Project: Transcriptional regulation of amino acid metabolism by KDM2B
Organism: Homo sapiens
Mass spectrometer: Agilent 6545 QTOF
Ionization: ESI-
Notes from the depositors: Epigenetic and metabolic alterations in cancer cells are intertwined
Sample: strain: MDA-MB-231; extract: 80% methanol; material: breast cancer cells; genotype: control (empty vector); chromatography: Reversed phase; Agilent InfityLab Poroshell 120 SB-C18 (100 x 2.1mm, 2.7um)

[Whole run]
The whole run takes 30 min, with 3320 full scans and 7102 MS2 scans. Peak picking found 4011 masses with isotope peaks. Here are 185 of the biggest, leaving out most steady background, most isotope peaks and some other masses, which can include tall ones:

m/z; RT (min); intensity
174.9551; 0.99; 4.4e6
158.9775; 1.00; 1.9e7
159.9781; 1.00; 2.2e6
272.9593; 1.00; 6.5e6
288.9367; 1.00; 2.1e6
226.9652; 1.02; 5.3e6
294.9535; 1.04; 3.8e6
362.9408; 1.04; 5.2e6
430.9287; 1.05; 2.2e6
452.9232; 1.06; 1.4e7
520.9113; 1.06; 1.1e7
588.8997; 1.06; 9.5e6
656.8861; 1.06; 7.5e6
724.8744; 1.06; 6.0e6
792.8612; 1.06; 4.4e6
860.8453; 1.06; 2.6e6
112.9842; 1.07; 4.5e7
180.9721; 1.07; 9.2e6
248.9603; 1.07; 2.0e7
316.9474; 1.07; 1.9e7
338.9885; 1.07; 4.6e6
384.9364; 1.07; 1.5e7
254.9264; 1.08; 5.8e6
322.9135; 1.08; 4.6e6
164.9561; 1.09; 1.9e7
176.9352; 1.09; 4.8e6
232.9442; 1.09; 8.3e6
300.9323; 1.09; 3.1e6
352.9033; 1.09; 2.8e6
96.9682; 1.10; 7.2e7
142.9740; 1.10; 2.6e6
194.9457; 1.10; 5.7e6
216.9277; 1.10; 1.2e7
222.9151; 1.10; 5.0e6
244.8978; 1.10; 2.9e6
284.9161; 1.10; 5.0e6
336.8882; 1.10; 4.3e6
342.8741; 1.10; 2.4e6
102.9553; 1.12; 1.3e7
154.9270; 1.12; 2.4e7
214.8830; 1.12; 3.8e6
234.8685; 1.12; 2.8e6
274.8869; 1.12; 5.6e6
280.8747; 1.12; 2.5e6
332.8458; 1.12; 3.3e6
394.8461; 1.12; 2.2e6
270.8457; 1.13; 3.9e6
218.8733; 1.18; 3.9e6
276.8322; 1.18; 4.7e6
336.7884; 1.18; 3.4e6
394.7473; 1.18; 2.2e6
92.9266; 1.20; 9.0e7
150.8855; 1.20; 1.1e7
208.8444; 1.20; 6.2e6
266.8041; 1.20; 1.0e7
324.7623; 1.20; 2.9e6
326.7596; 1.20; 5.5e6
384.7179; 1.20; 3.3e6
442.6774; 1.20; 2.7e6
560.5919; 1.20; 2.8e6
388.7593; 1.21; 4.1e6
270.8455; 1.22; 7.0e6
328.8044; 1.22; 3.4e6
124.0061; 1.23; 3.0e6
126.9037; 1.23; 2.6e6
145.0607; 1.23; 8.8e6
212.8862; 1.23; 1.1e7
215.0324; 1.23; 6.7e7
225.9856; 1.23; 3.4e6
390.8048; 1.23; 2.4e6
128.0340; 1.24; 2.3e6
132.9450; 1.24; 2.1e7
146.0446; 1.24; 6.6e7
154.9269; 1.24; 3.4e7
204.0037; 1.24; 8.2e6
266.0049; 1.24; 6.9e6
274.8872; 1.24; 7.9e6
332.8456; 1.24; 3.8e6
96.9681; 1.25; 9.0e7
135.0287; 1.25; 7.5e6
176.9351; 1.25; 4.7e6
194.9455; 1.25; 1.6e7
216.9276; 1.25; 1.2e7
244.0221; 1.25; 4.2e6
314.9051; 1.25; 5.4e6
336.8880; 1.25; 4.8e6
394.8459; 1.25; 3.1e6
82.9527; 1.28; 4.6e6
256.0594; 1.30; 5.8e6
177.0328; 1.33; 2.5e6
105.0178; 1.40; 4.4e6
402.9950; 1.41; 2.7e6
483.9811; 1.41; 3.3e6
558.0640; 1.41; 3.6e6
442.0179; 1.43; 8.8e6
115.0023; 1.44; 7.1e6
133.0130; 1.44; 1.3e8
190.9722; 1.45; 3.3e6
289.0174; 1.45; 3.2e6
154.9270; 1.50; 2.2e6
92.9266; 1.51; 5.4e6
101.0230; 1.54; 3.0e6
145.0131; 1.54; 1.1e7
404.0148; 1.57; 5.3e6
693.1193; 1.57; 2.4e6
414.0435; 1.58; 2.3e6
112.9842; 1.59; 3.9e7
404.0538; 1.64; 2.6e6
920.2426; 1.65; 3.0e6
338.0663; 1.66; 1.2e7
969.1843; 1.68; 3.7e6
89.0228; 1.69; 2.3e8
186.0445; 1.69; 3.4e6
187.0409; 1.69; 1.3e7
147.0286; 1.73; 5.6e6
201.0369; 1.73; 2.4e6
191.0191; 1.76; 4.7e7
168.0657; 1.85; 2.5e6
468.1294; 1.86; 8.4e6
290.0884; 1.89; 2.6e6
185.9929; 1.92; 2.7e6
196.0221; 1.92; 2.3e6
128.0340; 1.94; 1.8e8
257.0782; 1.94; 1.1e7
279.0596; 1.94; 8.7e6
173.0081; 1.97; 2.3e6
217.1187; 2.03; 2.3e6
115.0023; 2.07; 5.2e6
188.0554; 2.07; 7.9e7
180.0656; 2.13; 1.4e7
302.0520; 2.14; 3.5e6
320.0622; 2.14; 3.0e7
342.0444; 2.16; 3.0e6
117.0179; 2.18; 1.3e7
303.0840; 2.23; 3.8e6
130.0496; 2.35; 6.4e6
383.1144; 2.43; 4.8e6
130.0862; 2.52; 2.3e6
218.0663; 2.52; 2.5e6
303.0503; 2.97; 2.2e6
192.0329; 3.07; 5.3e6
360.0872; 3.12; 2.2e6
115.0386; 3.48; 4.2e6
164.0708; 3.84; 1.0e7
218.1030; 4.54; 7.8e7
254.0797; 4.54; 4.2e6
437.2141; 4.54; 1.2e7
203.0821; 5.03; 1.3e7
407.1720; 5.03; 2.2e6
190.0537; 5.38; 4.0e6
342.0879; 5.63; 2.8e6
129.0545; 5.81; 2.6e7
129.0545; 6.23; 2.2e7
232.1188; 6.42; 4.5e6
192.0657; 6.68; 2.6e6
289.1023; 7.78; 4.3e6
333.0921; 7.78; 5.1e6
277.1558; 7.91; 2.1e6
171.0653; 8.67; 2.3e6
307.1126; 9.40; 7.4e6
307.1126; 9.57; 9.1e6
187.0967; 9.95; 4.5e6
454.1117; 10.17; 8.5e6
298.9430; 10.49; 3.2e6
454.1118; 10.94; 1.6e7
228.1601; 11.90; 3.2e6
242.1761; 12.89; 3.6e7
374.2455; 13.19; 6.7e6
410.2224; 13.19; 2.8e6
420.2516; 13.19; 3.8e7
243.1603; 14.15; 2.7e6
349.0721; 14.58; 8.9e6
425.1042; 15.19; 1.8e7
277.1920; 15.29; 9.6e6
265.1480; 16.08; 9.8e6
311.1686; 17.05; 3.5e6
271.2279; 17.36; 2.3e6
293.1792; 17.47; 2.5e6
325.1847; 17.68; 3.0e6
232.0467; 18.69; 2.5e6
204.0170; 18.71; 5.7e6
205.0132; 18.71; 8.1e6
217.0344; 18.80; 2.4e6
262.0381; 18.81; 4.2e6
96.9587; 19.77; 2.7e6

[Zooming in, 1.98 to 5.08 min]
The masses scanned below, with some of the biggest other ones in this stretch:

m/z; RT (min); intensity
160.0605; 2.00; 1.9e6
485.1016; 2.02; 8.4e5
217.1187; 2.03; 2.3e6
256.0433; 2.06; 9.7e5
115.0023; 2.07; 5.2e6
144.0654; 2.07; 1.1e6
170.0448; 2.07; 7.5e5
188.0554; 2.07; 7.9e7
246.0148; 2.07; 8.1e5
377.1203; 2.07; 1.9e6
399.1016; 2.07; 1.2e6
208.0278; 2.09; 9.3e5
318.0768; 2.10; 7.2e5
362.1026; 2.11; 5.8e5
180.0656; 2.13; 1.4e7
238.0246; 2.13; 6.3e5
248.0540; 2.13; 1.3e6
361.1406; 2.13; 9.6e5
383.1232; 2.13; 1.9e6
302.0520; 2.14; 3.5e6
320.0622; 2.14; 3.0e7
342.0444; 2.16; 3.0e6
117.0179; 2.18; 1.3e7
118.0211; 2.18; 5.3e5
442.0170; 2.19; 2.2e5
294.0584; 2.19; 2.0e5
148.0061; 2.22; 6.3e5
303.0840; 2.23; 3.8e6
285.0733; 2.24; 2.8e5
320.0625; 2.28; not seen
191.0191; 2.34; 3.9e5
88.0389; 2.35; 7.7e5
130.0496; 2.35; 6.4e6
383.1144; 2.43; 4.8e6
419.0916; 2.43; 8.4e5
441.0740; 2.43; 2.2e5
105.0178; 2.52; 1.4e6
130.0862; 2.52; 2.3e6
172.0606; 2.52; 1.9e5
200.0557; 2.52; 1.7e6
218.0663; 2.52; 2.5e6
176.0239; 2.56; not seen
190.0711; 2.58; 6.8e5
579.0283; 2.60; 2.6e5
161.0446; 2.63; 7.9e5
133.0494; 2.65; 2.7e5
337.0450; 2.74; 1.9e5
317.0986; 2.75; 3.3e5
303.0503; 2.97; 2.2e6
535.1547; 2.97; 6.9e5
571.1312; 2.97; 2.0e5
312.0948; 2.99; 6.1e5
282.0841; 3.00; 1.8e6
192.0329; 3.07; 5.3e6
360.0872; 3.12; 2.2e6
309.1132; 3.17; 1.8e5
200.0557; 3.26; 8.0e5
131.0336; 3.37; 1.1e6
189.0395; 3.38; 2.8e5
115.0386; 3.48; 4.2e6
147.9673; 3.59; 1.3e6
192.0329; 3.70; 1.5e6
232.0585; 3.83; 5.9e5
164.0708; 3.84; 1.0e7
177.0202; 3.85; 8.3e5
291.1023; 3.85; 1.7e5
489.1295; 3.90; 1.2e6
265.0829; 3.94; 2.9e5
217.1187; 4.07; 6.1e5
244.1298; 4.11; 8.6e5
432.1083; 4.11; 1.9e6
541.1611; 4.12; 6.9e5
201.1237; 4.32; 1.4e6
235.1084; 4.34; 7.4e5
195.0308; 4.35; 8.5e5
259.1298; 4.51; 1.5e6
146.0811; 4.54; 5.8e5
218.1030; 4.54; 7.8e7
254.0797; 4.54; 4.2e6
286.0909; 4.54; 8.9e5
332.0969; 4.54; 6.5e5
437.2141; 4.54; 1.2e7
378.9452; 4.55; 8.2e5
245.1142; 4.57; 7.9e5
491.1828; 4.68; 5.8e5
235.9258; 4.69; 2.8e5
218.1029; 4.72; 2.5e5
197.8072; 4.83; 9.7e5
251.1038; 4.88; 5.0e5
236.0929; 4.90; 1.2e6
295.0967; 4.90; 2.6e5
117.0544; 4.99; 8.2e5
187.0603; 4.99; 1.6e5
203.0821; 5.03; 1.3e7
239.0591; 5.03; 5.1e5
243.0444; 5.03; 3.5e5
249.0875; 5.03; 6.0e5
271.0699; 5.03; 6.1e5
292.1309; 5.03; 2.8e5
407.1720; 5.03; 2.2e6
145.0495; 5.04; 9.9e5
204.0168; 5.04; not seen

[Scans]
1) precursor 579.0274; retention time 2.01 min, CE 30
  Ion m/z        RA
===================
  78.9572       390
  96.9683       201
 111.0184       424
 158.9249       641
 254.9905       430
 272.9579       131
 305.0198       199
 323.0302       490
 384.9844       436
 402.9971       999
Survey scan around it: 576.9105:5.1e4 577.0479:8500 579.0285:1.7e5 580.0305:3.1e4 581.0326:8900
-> Uridine 5'-diphosphoglucuronic acid, C15H22N2O18P2, [M-H]-, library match (level 2). SMILES O=C(O)C1OC(OP(=O)(O)OP(=O)(O)OCC2OC(n3ccc(=O)[nH]c3=O)C(O)C2O)C(O)C(O)C1O No standard was run, so an isomer is possible. Belongs to Pyrimidine nucleotides.
Peaks: 384.9844 C14H11O9P2-; 323.0302 C14H12O7P-; 305.0198 C14H10O6P-; 111.0184 C4H3N2O2-; 96.9683 H2O4P-

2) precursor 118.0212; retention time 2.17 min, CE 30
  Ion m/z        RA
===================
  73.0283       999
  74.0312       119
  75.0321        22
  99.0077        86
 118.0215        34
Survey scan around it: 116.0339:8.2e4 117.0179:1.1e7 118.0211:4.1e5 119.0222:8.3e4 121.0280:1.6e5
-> No confident match or formula.

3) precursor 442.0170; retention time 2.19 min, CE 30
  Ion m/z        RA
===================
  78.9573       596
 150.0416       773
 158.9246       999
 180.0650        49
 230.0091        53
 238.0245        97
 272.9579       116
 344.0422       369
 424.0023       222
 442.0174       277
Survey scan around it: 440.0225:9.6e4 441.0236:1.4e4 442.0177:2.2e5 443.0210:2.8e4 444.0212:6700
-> [M-H]- of Guanosine diphosphate (C10H15N5O11P2); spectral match. Nc1nc(=O)c2ncn(C3OC(COP(=O)(O)OP(=O)(O)O)C(O)C3O)c2[nH]1. (Nucleosides, nucleotides, and analogues > Purine nucleotides).
Peaks: 442.0174 precursor; 424.0023 C10H12N5O10P2- loss of H2O; 272.9579 C8H5NO6P2-•

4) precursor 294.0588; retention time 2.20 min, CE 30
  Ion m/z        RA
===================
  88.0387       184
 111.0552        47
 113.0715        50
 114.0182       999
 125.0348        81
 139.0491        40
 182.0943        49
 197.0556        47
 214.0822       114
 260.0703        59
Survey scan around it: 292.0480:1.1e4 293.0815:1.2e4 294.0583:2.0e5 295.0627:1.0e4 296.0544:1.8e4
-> Ion formula C9H16N3O4S2-; adduct and structure open. Confidence 0.94. Likely class: Carboxylic acids and derivatives.
Peaks: 214.0822 C8H12N3O4- loss of CH4S2; 197.0556 C8H9N2O4-; 125.0348 C5H5N2O2-; 114.0182 C4H4NO3-; 113.0715 C5H9N2O-; 111.0552 C5H7N2O-; 88.0387 C3H6NO2-

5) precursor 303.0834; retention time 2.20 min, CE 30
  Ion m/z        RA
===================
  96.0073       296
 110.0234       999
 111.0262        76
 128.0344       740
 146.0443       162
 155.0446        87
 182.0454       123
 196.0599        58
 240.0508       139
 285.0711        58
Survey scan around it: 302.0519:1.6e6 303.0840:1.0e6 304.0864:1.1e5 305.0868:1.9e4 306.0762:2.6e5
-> Likely spaglumic acid, CC(=O)NC(CC(=O)O)C(=O)NC(CCC(=O)O)C(=O)O or a close isomer (C11H16N2O8, [M-H]-). Confidence 0.72. Likely class: Carboxylic acids and derivatives.
Peaks: 285.0711 C11H13N2O7- loss of H2O; 196.0599 C9H10NO4-; 155.0446 C6H7N2O3-; 146.0443 C5H8NO4-; 128.0344 C5H6NO3-; 110.0234 C5H4NO2-; 96.0073 C4H2NO2-

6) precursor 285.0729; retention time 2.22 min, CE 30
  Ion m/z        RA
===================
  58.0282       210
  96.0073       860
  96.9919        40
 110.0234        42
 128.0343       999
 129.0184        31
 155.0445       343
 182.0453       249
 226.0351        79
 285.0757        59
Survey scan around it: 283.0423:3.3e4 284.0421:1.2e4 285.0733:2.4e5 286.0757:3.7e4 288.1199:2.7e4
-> Comes out with scan 5, and the two masses fit one molecule, C11H16N2O8, as [M-H]- there and [M-H-H2O]- here. So this ion is probably C11H13N2O7-.
Peaks: 182.0453 C8H8NO4-; 155.0445 C6H7N2O3-; 128.0343 C5H6NO3-; 110.0234 C5H4NO2-; 96.9919 C4HO3-; 96.0073 C4H2NO2-

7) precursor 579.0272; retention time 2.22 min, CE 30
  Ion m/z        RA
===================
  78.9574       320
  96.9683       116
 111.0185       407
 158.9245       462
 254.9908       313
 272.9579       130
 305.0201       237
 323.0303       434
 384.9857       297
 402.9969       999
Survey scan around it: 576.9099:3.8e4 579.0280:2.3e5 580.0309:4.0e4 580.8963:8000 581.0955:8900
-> C15H22N2O18P2, seen as [M-H]-. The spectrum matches Uridine 5'-diphosphoglucuronic acid, P(=O)(O)(OCC1OC(n2ccc(=O)[nH]c2=O)C(O)C1O)OP(=O)(O)OC1OC(C(=O)O)C(O)C(O)C1O (MSI level 2). No standard was run, so an isomer is possible. Belongs to Nucleosides, nucleotides, and analogues > Pyrimidine nucleotides.
Peaks: 323.0303 C14H12O7P-; 305.0201 C14H10O6P-; 111.0185 C4H3N2O2-; 96.9683 H2O4P-; 78.9574 O3P-

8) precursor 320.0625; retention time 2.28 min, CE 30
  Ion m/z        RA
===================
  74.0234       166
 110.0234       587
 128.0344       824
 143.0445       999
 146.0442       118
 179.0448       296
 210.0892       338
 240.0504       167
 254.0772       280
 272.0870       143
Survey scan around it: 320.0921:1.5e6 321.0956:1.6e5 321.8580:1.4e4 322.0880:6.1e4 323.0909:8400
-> Ion C11H14NO10-, likely [M-H]- of C11H15NO10; structure open.

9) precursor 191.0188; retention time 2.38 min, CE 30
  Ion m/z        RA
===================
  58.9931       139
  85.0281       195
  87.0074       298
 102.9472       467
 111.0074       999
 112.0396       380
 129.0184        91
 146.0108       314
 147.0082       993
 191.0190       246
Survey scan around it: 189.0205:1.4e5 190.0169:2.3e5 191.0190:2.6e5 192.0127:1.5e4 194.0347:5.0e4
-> Ion C6H7O7-, likely [M-H]- of C6H8O7; structure open. Some main peaks are unassigned, so the spectrum may be mixed.

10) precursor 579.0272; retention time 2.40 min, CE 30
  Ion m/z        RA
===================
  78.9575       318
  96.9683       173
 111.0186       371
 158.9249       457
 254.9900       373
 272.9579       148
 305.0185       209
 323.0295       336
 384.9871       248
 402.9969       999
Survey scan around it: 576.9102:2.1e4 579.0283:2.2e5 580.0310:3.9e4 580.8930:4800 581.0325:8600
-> [M-H]- of Uridine 5'-diphosphoglucuronic acid (C15H22N2O18P2); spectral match. O1C(OP(=O)(O)OP(=O)(O)OCC2OC(n3ccc(=O)[nH]c3=O)C(O)C2O)C(O)C(O)C(O)C1C(=O)O No standard was run, so an isomer is possible. Compound class: Pyrimidine nucleotides.
Peaks: 323.0295 C14H12O7P-; 305.0185 C14H10O6P-; 254.9900 C6H8O9P-; 111.0186 C4H3N2O2-; 96.9683 H2O4P-; 78.9575 O3P-

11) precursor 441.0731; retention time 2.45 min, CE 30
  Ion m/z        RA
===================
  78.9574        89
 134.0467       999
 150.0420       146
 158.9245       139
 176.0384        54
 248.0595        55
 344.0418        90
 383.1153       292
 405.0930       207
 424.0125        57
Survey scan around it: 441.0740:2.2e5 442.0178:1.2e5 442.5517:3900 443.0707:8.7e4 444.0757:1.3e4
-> Ion formula C14H19ClN6NaO5S-; adduct and structure open. This ion alone may not settle the call. Confidence 0.96.
Peaks: 405.0930 C14H18N6NaO5S- loss of HCl; 248.0595 C10H10N5OS-; 150.0420 C4H9ClN3O-; 134.0467 C5H4N5-

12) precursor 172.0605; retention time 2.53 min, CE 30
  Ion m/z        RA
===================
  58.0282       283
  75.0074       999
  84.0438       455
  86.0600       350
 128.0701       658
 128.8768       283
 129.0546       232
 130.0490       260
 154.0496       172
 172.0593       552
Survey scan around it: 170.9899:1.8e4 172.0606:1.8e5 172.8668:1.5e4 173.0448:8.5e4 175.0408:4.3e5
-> Ion C7H10NO4-, likely [M-H]- of C7H11NO4; structure open. Confidence 0.91.
Peaks: 172.0593 precursor; 154.0496 C7H8NO3- loss of H2O; 130.0490 C5H8NO3- loss of C2H2O; 129.0546 C6H9O3- loss of HNCO; 128.0701 C6H10NO2- loss of CO2; 86.0600 C4H8NO- loss of C3H2O3; 84.0438 C4H6NO- loss of C3H4O3; 75.0074 C2H3O3- loss of C5H7NO
Chance of each structure for C7H11NO4 [M-H]-: 5% CC(=O)NC(C)C(=O)CC(=O)O (in silico); 5% 2-acetamido-5-oxopentanoic acid, CC(=O)NC(CCC=O)C(=O)O; 90% other

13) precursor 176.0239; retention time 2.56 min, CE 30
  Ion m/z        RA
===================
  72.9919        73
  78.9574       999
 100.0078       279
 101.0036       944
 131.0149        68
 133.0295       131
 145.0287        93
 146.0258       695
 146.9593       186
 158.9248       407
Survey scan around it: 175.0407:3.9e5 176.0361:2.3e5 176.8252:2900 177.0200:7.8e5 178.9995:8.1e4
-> Unassigned.

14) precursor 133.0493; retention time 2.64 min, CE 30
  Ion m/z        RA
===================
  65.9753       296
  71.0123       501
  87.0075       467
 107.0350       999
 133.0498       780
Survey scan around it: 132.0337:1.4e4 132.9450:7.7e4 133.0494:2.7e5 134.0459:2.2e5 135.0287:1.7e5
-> Ion formula C5H9O4-; adduct and structure open. Confidence 0.91.
Peaks: 133.0498 precursor; 107.0350 C3H7O4- loss of C2H2; 87.0075 C3H3O3- loss of C2H6O; 71.0123 C3H3O2- loss of C2H6O2
Chance of each structure for C5H10O4 [M-H]-: 10% 2,5-Anhydro-xylitol, OCC1OCC(O)C1O; 10% 2,3-Dihydroxy-2-Methylbutanoic Acid, CC(O)C(C)(O)C(=O)O; 80% other

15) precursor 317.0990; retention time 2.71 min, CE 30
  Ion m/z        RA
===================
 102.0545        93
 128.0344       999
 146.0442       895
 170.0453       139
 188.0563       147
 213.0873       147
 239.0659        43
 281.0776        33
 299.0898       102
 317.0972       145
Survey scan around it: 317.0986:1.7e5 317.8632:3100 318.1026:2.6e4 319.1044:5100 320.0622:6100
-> Ion C12H17N2O8-, likely [M-H]- of C12H18N2O8; structure open. Confidence 1.00. Likely class: Carboxylic acids and derivatives.
Peaks: 317.0972 precursor; 239.0659 C10H11N2O5- loss of C2H6O3; 170.0453 C7H8NO4-; 146.0442 C5H8NO4-; 128.0344 C5H6NO3-; 102.0545 C4H8NO2-
Chance of each structure for C12H18N2O8 [M-H]-: 14% CC(=O)NC(CCC(=O)NC(CCC(=O)O)C(=O)O)C(=O)O (in silico); 9% CC(=O)NC(CCC(=O)O)C(=O)NC(CCC(=O)O)C(=O)O; 77% other

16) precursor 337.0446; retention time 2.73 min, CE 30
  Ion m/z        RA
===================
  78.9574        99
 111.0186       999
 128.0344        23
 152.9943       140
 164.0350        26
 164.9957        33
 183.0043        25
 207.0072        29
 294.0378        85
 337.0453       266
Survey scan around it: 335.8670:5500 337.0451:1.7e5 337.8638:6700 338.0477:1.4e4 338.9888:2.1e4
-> Ion C10H14N2O9P-, likely [M-H]- of C10H15N2O9P; structure open. Confidence 0.98.
Peaks: 337.0453 precursor; 152.9943 C3H6O5P-; 111.0186 C4H3N2O2-; 78.9574 O3P-
Chance of each structure for C10H15N2O9P [M-H]-: 45% COP(=O)(O)OCC1OC(n2ccc(=O)[nH]c2=O)C(O)C1O; 13% O=c1ccn(C2OC(C(O)CP(=O)(O)O)C(O)C2O)c(=O)[nH]1; 10% COC1C(O)C(COP(=O)(O)O)OC1n1ccc(=O)[nH]c1=O; 32% other

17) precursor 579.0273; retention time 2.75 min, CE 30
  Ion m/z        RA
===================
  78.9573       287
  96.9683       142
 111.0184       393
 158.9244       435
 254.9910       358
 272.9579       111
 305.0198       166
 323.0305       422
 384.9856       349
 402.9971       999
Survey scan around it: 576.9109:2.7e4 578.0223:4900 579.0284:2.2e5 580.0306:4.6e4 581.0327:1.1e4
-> Uridine 5'-diphosphoglucuronic acid, C15H22N2O18P2, [M-H]-, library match (level 2). SMILES O=C(O)C1OC(OP(=O)(O)OP(=O)(O)OCC2OC(n3ccc(=O)[nH]c3=O)C(O)C2O)C(O)C(O)C1O Isomers are not excluded. Belongs to Nucleosides, nucleotides, and analogues > Pyrimidine nucleotides.
Peaks: 323.0305 C14H12O7P-; 305.0198 C14H10O6P-; 111.0184 C4H3N2O2-; 96.9683 H2O4P-

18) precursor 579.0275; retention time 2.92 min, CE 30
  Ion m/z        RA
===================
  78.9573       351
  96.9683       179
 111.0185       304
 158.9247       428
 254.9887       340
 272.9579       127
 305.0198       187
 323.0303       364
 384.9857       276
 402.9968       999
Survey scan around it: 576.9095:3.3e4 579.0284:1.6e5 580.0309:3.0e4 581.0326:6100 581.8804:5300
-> Neutral formula C15H22N2O18P2 ([M-H]-); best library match Uridine 5'-diphosphoglucuronic acid, SMILES O=C(O)C1OC(OP(=O)(O)OP(=O)(O)OCC2OC(n3ccc(=O)[nH]c3=O)C(O)C2O)C(O)C(O)C1O. Stereochemistry is not determined. Compound class: Nucleosides, nucleotides, and analogues / Pyrimidine nucleotides.
Peaks: 323.0303 C14H12O7P-; 305.0198 C14H10O6P-; 254.9887 C6H8O9P-; 111.0185 C4H3N2O2-; 96.9683 H2O4P-

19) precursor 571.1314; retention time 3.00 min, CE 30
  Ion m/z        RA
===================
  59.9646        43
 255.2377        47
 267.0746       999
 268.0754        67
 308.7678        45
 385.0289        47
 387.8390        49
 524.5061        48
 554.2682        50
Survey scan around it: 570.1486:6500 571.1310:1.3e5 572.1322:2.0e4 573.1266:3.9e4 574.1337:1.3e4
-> Ion formula C20H24ClN8O10-; adduct and structure open. This ion alone may not settle the call. Confidence 0.97.

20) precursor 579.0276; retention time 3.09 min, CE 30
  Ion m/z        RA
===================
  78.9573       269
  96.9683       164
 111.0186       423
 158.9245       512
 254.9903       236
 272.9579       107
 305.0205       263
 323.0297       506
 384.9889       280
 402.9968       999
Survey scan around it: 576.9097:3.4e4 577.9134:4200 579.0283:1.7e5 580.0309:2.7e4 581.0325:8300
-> [M-H]- of Uridine 5'-diphosphoglucuronic acid (C15H22N2O18P2); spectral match. O=C(O)C1OC(OP(=O)(O)OP(=O)(O)OCC2OC(n3ccc(=O)[nH]c3=O)C(O)C2O)C(O)C(O)C1O No standard was run, so an isomer is possible. Belongs to Pyrimidine nucleotides.
Peaks: 384.9889 C9H10N2O13P-; 323.0297 C14H12O7P-; 305.0205 C14H10O6P-; 111.0186 C4H3N2O2-; 96.9683 H2O4P-

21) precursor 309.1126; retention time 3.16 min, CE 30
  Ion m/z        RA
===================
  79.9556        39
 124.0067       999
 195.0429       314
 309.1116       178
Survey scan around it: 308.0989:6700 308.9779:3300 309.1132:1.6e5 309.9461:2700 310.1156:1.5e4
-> Ion C11H21N2O6S-, likely [M-H]- of C11H22N2O6S; structure open. Confidence 0.99. Likely class: Carboxylic acids and derivatives.
Peaks: 309.1116 precursor; 195.0429 C5H11N2O4S-; 124.0067 C2H6NO3S-

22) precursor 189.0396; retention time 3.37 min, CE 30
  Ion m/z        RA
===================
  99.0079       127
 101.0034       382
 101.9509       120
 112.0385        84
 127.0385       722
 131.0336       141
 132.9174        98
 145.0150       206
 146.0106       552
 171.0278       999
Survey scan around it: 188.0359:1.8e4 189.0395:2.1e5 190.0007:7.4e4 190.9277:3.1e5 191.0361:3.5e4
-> Ion C7H9O6-, likely [M-H]- of C7H10O6; structure open. Confidence 0.82.
Peaks: 171.0278 C7H7O5- loss of H2O; 131.0336 C5H7O4- loss of C2H2O2; 127.0385 C6H7O3- loss of CH2O3; 99.0079 C4H3O3- loss of C3H6O3
Chance of each structure for C7H10O6 [M-H]-: 21% 3-Dehydroquinic acid, O=C1CC(O)(C(=O)O)CC(O)C1O; 6% 3-carboxyadipic acid, O=C(O)CCC(CC(=O)O)C(=O)O; 3% 4-Oxidanyl-2-Oxidanylidene-Heptanedioic Acid, O=C(O)CCC(O)CC(=O)C(=O)O; 3% 2-hydroxy-2-(2-oxopropyl)butanedioic Acid, CC(=O)CC(O)(CC(=O)O)C(=O)O; 67% other

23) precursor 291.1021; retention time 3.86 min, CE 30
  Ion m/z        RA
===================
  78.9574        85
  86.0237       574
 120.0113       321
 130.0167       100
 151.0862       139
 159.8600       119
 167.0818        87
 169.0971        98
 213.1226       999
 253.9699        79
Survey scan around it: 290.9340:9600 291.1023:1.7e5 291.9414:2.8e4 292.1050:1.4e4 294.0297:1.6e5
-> Ion C11H19N2O5S-, likely [M-H]- of C11H20N2O5S; structure open. Confidence 0.97. Likely class: Carboxylic acids and derivatives.
Peaks: 213.1226 C10H17N2O3- loss of CH2O2S; 169.0971 C8H13N2O2-; 167.0818 C8H11N2O2-; 151.0862 C8H11N2O-; 120.0113 C3H6NO2S-; 86.0237 C3H4NO2-
Chance of each structure for C11H20N2O5S [M-H]-: 28% CCCNC(CCC(=O)NC(CS)C(=O)O)C(=O)O; 6% CC(C)NC(CCC(=O)NC(CS)C(=O)O)C(=O)O (in silico); 66% other

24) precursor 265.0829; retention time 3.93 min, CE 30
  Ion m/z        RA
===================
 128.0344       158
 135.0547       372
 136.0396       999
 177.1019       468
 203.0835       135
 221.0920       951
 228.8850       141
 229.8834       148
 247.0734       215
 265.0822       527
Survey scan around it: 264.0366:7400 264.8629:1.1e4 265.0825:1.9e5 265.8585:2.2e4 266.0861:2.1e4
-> [M-H]- of C12H14N2O5: Aminobenzoyl-glutamate, Nc1ccc(C(=O)NC(CCC(=O)O)C(=O)O)cc1. Confidence 0.90. Likely class: Carboxylic acids and derivatives.
Peaks: 265.0822 precursor; 221.0920 C11H13N2O3- loss of CO2; 177.1019 C10H13N2O- loss of C2O4; 136.0396 C7H6NO2-; 135.0547 C7H7N2O- (piece *NC(=O)c1ccc(N)cc1); 128.0344 C5H6NO3-
Chance of each structure for C12H14N2O5 [M-H]-: 90% Aminobenzoyl-glutamate, Nc1ccc(C(=O)NC(CCC(=O)O)C(=O)O)cc1; 5% 2-[(3-aminobenzoyl)amino]pentanedioic acid, Nc1cccc(C(=O)NC(CCC(=O)O)C(=O)O)c1; 5% other

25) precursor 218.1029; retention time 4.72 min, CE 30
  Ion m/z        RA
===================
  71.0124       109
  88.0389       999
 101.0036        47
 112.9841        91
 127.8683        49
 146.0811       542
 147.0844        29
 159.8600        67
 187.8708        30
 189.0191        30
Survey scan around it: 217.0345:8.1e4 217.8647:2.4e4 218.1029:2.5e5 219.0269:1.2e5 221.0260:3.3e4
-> [M-H]- of C9H17NO5: pantothenic acid, CC(C)(CO)C(O)C(=O)NCCC(=O)O. Confidence 0.95. Likely class: Organooxygen compounds.
Peaks: 146.0811 C6H12NO3- (piece *NC(=O)C(O)C(C)(C)CO); 88.0389 C3H6NO2-; 71.0124 C3H3O2-
Chance of each structure for C9H17NO5 [M-H]-: 95% pantothenic acid, CC(C)(CO)C(O)C(=O)NCCC(=O)O; 5% other

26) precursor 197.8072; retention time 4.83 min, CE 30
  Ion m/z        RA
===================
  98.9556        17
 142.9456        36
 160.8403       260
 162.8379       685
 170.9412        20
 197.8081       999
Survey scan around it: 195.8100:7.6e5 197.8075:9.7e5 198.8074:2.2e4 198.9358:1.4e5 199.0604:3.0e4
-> Likely inorganic or metal-containing ion. Confidence 0.80.

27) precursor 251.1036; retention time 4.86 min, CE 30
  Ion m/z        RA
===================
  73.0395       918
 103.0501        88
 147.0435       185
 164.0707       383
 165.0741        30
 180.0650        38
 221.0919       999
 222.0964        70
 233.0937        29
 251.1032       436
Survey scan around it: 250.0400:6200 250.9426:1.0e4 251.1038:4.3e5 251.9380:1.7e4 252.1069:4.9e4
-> Likely Ser-phe, NC(CO)C(=O)NC(Cc1ccccc1)C(=O)O or a close isomer (C12H16N2O4, [M-H]-). Confidence 0.89. Likely class: Carboxylic acids and derivatives.
Peaks: 251.1032 precursor; 221.0919 C11H13N2O3- loss of CH2O; 164.0707 C9H10NO2- loss of C3H5NO2; 147.0435 C9H7O2-; 103.0501 C3H7N2O2-; 73.0395 C2H5N2O-

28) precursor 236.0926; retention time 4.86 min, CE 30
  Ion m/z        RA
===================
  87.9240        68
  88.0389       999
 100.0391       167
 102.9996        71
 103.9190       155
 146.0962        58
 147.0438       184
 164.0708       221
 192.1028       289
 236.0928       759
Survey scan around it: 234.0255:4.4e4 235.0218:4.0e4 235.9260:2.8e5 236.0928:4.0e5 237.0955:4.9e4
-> Unknown.

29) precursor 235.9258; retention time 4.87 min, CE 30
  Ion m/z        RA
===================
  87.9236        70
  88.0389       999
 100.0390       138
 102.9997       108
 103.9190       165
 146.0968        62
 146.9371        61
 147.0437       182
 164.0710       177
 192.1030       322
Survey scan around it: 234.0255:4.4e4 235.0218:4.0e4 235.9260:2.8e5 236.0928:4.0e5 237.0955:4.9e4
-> Likely inorganic or metal-containing ion. A better scan would help confirm this. Confidence 0.78. The spectrum may be mixed.

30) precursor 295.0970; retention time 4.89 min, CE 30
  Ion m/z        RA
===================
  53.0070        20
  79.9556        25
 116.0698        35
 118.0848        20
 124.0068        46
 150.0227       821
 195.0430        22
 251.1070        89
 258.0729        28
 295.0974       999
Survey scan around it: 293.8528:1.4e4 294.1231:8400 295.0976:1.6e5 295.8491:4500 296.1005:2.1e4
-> Tentative formulas, best first: C13H16ClN4O2- 0.13.

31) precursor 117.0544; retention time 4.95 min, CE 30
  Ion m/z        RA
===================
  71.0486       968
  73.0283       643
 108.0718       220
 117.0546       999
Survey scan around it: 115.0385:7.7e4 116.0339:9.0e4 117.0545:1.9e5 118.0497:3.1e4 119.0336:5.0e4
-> Ion formula C5H9O3-; adduct and structure open.

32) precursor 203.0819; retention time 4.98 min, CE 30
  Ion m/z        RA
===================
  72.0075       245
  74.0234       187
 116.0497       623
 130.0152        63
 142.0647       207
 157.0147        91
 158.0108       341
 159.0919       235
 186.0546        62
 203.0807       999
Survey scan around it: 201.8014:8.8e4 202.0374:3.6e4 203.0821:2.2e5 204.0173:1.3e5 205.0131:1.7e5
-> [M-H]- of C11H12N2O2, probably Tryptophan, NC(Cc1c[nH]c2ccccc12)C(=O)O. Confidence 0.88. Likely class: Indoles and derivatives.
Peaks: 203.0807 precursor; 186.0546 C11H8NO2- loss of NH3; 159.0919 C10H11N2- loss of CO2; 142.0647 C10H8N- loss of CH3NO2; 116.0497 C8H6N- (piece *c1c[nH]c2ccccc12); 74.0234 C2H4NO2- glycinate; 72.0075 C2H2NO2-
Chance of each structure for C11H12N2O2 [M-H]-: 88% Tryptophan, NC(Cc1c[nH]c2ccccc12)C(=O)O; 12% other

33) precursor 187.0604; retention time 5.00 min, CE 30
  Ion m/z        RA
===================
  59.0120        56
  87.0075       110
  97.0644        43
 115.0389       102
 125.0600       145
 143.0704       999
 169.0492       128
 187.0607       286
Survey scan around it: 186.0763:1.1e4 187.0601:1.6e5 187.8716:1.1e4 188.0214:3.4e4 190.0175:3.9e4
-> Ion C8H11O5-, likely [M-H]- of C8H12O5; structure open. Confidence 0.88.
Peaks: 187.0607 precursor; 169.0492 C8H9O4- loss of H2O; 143.0704 C7H11O3- loss of CO2; 125.0600 C7H9O2- loss of CH2O3; 115.0389 C5H7O3- loss of C3H4O2; 97.0644 C6H9O- loss of C2H2O4; 87.0075 C3H3O3-

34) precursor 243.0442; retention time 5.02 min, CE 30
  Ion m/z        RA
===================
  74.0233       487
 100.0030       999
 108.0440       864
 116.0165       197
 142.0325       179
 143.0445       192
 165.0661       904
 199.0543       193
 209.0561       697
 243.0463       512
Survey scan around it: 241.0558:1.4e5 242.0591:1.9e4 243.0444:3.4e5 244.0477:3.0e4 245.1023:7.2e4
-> Tentative formulas, best first: C9H11N2O4S- 0.92. The first would be C9H12N2O4S as [M-H]-. Assuming C9H11N2O4S-: fragments: 165.0661 C8H9N2O2-, 143.0445 C5H7N2O3-, 142.0325 C6H8NOS-, 116.0165 C4H6NOS-, 108.0440 C6H6NO-, 100.0030 C3H2NO3-, 74.0233 C2H4NO2-.

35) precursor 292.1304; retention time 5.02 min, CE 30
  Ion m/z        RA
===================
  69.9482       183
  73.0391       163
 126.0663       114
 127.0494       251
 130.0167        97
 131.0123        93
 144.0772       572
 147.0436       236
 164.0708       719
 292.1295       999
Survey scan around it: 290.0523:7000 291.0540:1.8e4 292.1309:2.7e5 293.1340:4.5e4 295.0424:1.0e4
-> No annotation.

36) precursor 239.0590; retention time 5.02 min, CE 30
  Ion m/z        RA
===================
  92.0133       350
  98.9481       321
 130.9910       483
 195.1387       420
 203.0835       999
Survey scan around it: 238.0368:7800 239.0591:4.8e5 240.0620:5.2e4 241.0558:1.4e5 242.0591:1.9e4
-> Appears at about the same time as scan 32, and the two masses fit one molecule, C11H12N2O2, as [M-H]- there and [M+Cl]- here. The ion is then C11H12ClN2O2-.

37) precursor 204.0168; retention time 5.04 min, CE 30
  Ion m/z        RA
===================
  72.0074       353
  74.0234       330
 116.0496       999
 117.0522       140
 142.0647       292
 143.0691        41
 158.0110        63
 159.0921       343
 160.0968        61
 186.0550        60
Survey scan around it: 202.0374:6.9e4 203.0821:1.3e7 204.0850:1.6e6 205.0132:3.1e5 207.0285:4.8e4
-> No confident match or formula.

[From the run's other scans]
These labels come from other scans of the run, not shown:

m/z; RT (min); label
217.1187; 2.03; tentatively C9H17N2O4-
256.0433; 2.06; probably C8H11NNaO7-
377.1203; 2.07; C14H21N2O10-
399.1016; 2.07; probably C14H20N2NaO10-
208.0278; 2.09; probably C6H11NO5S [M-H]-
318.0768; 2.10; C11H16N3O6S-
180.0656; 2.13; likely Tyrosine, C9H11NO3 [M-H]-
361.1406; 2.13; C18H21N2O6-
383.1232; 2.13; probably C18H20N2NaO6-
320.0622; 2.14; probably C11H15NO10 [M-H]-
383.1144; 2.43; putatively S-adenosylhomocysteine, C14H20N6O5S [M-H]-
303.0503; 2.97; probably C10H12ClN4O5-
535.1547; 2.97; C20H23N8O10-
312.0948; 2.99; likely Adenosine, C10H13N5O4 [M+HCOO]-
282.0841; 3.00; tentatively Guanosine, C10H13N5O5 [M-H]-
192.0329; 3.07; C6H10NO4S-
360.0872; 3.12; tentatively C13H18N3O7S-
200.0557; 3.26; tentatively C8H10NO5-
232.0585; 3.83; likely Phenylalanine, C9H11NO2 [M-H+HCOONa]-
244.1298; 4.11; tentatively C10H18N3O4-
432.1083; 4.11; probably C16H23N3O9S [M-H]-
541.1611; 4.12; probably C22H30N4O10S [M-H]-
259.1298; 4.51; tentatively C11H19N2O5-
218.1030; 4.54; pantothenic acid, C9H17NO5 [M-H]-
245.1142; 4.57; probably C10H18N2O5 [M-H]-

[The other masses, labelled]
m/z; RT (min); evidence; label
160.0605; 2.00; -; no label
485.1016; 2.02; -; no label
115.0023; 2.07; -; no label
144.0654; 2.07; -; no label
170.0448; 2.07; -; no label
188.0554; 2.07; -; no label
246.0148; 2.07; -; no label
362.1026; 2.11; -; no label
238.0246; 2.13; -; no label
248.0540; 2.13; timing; probably [M-H+HCOONa]- of the molecule that gives 180.0656 (likely Tyrosine)
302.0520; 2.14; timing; probably [M-H-H2O]- of the molecule that gives 320.0622 (C11H15NO10)
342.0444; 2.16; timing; probably [M+Na-2H]- of the molecule that gives 320.0622 (C11H15NO10)
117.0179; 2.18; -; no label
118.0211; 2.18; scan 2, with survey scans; probably an isotope peak of 117.0179
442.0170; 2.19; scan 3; putatively Guanosine diphosphate, C10H15N5O11P2 [M-H]-
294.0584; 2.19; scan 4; C9H16N3O4S2-
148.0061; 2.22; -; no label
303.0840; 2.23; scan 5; likely spaglumic acid or an isomer, C11H16N2O8 [M-H]-
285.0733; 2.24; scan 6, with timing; probably [M-H-H2O]- of the molecule that gives 303.0840 (likely spaglumic acid or an isomer)
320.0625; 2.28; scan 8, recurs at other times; probably C11H15NO10 [M-H]- (not in the survey scan, so doubtful) (perhaps background, or a peak's tail)
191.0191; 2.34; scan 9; probably C6H8O7 [M-H]- (the spectrum may be mixed)
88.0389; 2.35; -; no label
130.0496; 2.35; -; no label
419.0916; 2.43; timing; probably [M+Cl]- of the molecule that gives 383.1144 (putatively S-adenosylhomocysteine)
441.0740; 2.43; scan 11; probably C14H19ClN6NaO5S-
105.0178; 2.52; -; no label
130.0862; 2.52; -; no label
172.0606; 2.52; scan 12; probably C7H11NO4 [M-H]-
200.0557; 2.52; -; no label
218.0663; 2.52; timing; probably [M+HCOO]- of the molecule that gives 172.0606 (C7H11NO4)
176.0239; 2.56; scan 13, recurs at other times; no label (perhaps background, or a peak's tail)
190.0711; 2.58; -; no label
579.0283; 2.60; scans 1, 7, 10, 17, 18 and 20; putatively Uridine 5'-diphosphoglucuronic acid or an isomer, C15H22N2O18P2 [M-H]-
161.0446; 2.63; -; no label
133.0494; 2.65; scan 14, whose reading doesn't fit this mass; no label
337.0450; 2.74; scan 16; probably C10H15N2O9P [M-H]-
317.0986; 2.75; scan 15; probably C12H18N2O8 [M-H]-
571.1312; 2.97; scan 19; probably C20H24ClN8O10-
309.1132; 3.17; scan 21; probably C11H22N2O6S [M-H]-
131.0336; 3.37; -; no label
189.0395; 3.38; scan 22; probably C7H10O6 [M-H]-
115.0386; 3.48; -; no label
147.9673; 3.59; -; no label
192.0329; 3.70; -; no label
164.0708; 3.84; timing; probably [M-H]- of the molecule that gives 232.0585 (likely Phenylalanine)
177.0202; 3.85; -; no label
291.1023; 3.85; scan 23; probably C11H20N2O5S [M-H]-
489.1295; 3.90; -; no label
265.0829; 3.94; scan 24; Aminobenzoyl-glutamate, C12H14N2O5 [M-H]-
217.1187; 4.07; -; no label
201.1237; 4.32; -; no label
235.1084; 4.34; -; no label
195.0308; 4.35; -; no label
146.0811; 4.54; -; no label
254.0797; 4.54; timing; probably [M+Cl]- of the molecule that gives 218.1030 (pantothenic acid)
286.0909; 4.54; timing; probably [M-H+HCOONa]- of the molecule that gives 218.1030 (pantothenic acid)
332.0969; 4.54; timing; probably [M+CF3COO]- of the molecule that gives 218.1030 (pantothenic acid)
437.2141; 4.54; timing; probably [2M-H]- of the molecule that gives 218.1030 (pantothenic acid)
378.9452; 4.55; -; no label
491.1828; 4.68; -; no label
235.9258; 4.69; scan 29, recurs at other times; probably an inorganic or metal-containing ion (perhaps background, or a peak's tail)
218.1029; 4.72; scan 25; pantothenic acid, C9H17NO5 [M-H]-
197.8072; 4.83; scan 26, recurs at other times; probably an inorganic or metal-containing ion (perhaps background, or a peak's tail)
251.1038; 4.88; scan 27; likely Ser-phe or an isomer, C12H16N2O4 [M-H]-
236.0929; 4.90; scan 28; no label
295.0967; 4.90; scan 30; no label
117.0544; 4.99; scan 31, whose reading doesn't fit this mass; no label
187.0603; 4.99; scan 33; probably C8H12O5 [M-H]-
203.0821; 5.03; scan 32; likely Tryptophan, C11H12N2O2 [M-H]-
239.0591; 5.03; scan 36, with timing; probably [M+Cl]- of the molecule that gives 203.0821 (likely Tryptophan)
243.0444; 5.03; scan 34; no label
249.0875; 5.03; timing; probably [M+HCOO]- of the molecule that gives 203.0821 (likely Tryptophan)
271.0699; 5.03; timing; probably [M-H+HCOONa]- of the molecule that gives 203.0821 (likely Tryptophan)
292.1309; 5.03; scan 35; no label
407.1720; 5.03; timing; probably [2M-H]- of the molecule that gives 203.0821 (likely Tryptophan)
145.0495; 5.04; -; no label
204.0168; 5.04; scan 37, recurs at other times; no label (perhaps background, or a peak's tail)

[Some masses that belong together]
- At 2.13 min, 2 masses probably come from one molecule, likely Tyrosine (C9H11NO3): 180.0656 [M-H]- and 248.0540 [M-H+HCOONa]-.
- At 2.14 min, 3 masses probably come from one molecule, C11H15NO10: 320.0622 [M-H]-, 342.0444 [M+Na-2H]- and 302.0520 [M-H-H2O]-.
- At 2.23 min, 2 masses probably come from one molecule, likely spaglumic acid or an isomer (C11H16N2O8): 303.0840 [M-H]- and 285.0733 [M-H-H2O]-.
- At 2.43 min, 2 masses probably come from one molecule, putatively S-adenosylhomocysteine (C14H20N6O5S): 383.1144 [M-H]- and 419.0916 [M+Cl]-.
- At 2.52 min, 2 masses probably come from one molecule, C7H11NO4: 172.0606 [M-H]- and 218.0663 [M+HCOO]-.
- At 3.83 min, 2 masses probably come from one molecule, likely Phenylalanine (C9H11NO2): 232.0585 [M-H+HCOONa]- and 164.0708 [M-H]-.
- At 4.54 min, 5 masses probably come from one molecule, pantothenic acid (C9H17NO5): 218.1030 [M-H]-, 254.0797 [M+Cl]-, 286.0909 [M-H+HCOONa]-, 332.0969 [M+CF3COO]- and 437.2141 [2M-H]-.
- At 5.03 min, 5 masses probably come from one molecule, likely Tryptophan (C11H12N2O2): 203.0821 [M-H]-, 249.0875 [M+HCOO]-, 239.0591 [M+Cl]-, 271.0699 [M-H+HCOONa]- and 407.1720 [2M-H]-.